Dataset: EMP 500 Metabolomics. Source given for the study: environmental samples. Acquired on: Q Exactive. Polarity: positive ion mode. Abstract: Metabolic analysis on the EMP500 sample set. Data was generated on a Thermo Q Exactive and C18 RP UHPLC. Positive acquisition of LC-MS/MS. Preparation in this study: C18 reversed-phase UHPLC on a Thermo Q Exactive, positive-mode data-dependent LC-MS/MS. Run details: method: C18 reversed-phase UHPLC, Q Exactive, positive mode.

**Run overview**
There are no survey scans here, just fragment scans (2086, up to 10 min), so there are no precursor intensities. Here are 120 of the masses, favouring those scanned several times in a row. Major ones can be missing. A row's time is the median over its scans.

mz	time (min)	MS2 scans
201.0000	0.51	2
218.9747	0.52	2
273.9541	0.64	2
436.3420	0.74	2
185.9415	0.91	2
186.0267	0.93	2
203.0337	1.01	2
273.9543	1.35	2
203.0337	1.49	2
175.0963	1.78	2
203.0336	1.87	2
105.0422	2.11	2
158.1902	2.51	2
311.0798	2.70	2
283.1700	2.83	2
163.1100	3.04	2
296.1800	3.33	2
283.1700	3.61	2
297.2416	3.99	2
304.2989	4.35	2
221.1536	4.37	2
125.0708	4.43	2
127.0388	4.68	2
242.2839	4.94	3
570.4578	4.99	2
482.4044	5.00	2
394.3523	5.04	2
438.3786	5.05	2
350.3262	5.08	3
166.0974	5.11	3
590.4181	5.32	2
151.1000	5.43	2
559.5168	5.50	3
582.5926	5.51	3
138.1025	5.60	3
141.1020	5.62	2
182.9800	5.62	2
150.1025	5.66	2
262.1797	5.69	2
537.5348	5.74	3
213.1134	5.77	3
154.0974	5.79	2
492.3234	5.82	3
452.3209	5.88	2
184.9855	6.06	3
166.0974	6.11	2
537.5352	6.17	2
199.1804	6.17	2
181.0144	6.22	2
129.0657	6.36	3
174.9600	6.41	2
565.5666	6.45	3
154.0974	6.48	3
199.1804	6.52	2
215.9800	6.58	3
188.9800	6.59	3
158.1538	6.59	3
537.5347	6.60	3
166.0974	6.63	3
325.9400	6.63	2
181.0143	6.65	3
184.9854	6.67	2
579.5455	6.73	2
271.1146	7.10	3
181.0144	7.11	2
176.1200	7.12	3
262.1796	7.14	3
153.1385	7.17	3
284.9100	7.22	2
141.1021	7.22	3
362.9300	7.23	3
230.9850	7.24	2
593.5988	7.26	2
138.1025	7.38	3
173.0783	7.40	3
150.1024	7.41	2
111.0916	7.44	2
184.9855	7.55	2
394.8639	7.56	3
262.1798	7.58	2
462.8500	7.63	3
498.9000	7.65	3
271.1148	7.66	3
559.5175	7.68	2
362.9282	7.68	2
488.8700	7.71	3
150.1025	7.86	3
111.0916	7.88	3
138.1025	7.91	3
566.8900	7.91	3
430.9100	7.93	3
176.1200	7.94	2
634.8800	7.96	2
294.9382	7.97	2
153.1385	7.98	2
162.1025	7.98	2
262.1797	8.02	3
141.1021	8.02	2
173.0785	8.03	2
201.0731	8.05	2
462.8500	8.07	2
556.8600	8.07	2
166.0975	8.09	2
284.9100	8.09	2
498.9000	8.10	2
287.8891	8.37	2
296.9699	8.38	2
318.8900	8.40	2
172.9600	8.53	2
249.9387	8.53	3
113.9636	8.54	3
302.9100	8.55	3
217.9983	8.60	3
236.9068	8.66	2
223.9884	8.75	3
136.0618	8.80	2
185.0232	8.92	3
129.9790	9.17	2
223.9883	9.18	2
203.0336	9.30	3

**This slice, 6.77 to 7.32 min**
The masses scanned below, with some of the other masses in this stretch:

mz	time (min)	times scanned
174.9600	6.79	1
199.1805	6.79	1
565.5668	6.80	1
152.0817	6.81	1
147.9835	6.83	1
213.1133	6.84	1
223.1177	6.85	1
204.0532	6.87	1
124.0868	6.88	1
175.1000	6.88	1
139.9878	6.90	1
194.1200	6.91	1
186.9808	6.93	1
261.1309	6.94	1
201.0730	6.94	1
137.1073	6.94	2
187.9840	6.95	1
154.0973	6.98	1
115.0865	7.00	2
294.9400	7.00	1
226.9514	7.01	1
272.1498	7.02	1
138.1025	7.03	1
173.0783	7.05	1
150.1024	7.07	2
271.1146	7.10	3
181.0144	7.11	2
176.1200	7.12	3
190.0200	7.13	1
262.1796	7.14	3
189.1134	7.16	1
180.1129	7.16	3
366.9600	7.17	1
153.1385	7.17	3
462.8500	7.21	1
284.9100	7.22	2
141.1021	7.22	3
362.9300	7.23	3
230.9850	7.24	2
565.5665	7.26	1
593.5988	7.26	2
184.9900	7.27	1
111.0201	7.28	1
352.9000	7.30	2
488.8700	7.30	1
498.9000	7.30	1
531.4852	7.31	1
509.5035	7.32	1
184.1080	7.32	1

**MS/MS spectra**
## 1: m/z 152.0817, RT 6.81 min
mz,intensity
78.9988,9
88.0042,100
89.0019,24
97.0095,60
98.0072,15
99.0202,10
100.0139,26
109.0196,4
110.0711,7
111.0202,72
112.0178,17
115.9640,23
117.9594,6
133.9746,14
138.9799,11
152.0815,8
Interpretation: Tentative composition C7H10N3O+. A better scan would help confirm this. Much of the strong signal is not assigned to this ion.

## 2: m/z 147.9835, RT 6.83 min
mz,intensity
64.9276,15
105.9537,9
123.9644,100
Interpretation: Likely inorganic or metal-containing ion.

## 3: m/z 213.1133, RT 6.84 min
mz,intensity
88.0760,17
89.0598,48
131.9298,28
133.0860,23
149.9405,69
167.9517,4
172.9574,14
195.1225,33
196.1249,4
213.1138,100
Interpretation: Likely inorganic or metal-containing ion. A better scan would help confirm this.

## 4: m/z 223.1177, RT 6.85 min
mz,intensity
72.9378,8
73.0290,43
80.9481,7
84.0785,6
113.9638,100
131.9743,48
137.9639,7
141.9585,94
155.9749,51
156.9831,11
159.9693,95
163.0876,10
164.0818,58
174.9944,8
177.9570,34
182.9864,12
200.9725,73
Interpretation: Tentative composition C9H19O6+. Much of the strong signal is not assigned to this ion.

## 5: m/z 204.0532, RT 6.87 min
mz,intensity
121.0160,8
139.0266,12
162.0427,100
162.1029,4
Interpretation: Likely formula C8H11N3O ([M+K]+, ion C8H11KN3O+). Class: Organonitrogen compounds. Another ion of the same compound would help confirm this.

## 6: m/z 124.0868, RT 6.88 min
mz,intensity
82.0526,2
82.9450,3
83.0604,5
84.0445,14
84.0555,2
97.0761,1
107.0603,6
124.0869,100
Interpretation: Ion formula C6H10N3+; adduct and structure open.

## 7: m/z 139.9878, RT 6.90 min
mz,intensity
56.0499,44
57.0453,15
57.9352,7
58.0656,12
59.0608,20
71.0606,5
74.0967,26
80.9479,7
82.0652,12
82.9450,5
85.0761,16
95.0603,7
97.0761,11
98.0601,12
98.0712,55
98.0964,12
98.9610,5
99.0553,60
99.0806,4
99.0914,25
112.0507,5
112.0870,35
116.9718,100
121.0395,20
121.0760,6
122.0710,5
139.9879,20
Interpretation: Likely inorganic or metal-containing ion. A better scan would help confirm this.

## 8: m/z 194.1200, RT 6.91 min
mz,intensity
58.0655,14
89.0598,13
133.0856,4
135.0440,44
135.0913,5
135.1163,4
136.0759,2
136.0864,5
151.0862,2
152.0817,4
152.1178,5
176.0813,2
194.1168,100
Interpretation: Fragment formulas: 136.0759 C8H10NO+, 135.1163 C10H15+, 135.0440 C8H7O2+, 58.0655 C3H8N+. Likely formula C11H15NO2 ([M+H]+, ion C11H16NO2+).

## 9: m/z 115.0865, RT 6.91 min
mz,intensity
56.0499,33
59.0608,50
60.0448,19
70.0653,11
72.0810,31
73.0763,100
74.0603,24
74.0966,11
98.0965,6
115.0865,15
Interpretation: Likely formula C5H10N2O ([M+H]+, ion C5H11N2O+).
Possible structures for C5H10N2O [M+H]+ (probability): N-(1-aminopropylidene)acetamide, CCC(N)=NC(C)=O: 0.10 | N-ethanimidoyl-N-methylacetamide, CC(=N)N(C)C(C)=O: 0.05 | none of these: 0.85

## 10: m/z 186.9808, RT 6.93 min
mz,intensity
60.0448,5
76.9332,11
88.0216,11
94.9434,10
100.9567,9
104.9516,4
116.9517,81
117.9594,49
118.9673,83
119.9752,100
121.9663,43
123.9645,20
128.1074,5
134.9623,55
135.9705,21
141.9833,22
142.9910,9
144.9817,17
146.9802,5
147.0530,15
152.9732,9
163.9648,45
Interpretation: Likely inorganic or metal-containing ion.

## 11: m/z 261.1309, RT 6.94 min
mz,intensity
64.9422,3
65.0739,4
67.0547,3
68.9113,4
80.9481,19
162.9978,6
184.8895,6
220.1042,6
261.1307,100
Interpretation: Ion formula C10H22NaO6+; adduct and structure open. Another ion of the same compound would help confirm this.

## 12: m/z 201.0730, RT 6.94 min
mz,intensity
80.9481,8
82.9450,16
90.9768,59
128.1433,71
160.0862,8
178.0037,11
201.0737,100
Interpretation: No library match. No confident formula.

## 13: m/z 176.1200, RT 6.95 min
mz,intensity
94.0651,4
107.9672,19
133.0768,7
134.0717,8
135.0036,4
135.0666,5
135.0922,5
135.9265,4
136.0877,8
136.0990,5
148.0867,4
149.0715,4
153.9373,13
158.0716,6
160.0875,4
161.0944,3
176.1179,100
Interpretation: Fragments: 160.0875 C9H10N3+, 136.0877 C7H10N3+, 135.0922 C8H11N2+, 134.0717 C7H8N3+, 133.0768 C8H9N2+, 94.0651 C6H8N+. Likely formula C10H13N3 ([M+H]+, ion C10H14N3+).

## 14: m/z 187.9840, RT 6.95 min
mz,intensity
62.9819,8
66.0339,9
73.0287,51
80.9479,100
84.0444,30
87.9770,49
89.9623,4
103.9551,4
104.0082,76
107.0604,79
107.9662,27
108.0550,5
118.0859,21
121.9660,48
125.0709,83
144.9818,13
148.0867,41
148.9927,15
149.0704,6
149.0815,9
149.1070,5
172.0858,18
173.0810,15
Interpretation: Likely inorganic or metal-containing ion. A better scan would help confirm this.

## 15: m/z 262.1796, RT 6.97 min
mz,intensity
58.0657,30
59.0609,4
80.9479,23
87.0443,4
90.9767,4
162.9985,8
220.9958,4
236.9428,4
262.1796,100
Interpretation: Tentative composition C16H24NO2+. A better scan would help confirm this.

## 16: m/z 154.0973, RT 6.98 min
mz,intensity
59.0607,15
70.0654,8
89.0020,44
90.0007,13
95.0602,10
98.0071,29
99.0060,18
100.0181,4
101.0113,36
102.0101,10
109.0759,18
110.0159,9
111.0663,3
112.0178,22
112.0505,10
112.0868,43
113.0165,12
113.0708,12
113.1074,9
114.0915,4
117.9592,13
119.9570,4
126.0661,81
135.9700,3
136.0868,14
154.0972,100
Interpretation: Likely formula C7H11N3O ([M+H]+, ion C7H12N3O+).

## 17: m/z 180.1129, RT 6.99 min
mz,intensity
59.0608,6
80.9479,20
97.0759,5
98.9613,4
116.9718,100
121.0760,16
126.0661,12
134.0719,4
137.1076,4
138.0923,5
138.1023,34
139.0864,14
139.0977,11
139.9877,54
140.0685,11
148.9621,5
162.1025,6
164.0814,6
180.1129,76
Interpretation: Likely formula C9H13N3O ([M+H]+, ion C9H14N3O+).

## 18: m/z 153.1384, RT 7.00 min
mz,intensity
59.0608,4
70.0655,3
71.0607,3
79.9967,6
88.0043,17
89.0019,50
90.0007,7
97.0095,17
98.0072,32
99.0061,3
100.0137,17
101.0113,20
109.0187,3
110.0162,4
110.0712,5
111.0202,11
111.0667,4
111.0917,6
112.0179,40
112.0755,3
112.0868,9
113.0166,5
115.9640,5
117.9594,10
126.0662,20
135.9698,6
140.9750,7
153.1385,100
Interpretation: Tentative composition C9H17N2+. A better scan would help confirm this. Much of the strong signal is not assigned to this ion.

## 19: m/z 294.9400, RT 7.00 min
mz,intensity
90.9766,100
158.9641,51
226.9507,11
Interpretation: Likely salt cluster ion.

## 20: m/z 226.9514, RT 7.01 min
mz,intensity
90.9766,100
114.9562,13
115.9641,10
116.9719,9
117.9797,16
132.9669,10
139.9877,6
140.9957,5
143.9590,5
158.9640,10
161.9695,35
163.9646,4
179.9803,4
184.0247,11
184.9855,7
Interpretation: Likely salt cluster ion.

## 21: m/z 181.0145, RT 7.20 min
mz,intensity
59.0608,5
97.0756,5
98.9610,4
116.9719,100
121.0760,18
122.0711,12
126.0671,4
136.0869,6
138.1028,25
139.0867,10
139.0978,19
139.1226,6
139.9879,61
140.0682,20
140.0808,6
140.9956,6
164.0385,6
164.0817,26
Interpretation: Likely nickel adduct ion: NiC6H9N3+.

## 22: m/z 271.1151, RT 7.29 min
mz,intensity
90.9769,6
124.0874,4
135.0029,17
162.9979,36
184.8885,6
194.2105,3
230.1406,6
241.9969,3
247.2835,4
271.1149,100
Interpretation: Likely inorganic or metal-containing ion. A better scan would help confirm this.

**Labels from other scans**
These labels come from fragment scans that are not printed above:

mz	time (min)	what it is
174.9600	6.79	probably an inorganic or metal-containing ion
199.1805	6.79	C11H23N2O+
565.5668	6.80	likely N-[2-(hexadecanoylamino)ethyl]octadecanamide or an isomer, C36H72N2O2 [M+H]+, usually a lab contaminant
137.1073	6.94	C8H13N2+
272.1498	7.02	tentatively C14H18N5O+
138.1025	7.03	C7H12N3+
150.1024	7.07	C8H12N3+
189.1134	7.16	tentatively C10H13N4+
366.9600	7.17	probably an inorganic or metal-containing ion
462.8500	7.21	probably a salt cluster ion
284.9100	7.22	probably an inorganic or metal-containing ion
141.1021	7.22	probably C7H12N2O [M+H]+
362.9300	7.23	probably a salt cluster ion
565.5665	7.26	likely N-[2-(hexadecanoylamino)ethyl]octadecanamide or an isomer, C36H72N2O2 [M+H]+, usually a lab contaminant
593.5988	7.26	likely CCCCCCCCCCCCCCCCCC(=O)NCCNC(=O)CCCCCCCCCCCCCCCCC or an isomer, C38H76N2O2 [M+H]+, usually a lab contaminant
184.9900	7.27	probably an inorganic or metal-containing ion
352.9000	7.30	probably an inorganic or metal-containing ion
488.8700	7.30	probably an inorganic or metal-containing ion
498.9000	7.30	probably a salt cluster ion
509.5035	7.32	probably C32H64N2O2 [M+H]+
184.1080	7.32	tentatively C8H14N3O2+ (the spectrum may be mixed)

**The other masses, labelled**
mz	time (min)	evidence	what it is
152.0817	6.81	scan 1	tentatively C7H10N3O+ (the spectrum may be mixed)
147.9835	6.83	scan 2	probably an inorganic or metal-containing ion
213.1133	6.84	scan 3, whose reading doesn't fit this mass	unknown
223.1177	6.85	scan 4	tentatively C9H19O6+ (the spectrum may be mixed)
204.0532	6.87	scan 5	probably C8H11N3O [M+K]+
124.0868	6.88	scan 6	probably C6H10N3+
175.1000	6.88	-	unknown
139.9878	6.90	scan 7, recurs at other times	probably an inorganic or metal-containing ion (perhaps background, or a peak's tail)
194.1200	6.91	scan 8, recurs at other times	probably C11H15NO2 [M+H]+ (perhaps background, or a peak's tail)
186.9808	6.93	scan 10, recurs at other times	probably an inorganic or metal-containing ion (perhaps background, or a peak's tail)
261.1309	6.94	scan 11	probably C10H22NaO6+
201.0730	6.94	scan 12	unknown
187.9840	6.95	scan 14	probably an inorganic or metal-containing ion
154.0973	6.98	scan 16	probably C7H11N3O [M+H]+
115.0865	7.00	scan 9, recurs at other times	probably C5H10N2O [M+H]+ (perhaps background, or a peak's tail)
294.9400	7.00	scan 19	probably a salt cluster ion
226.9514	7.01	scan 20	probably a salt cluster ion
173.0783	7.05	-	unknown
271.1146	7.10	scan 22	probably an inorganic or metal-containing ion
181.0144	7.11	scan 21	probably a nickel adduct ion
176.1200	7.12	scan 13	probably C10H13N3 [M+H]+
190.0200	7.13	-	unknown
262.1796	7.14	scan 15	tentatively C16H24NO2+
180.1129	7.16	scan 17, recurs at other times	probably C9H13N3O [M+H]+ (perhaps background, or a peak's tail)
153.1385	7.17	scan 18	tentatively C9H17N2+ (the spectrum may be mixed)
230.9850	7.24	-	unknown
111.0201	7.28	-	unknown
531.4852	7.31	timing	probably [M+Na]+ of the molecule that gives 509.5035 (C32H64N2O2)

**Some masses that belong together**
- At 7.32 min, 2 masses probably come from one molecule, C32H64N2O2: 509.5035 [M+H]+ and 531.4852 [M+Na]+.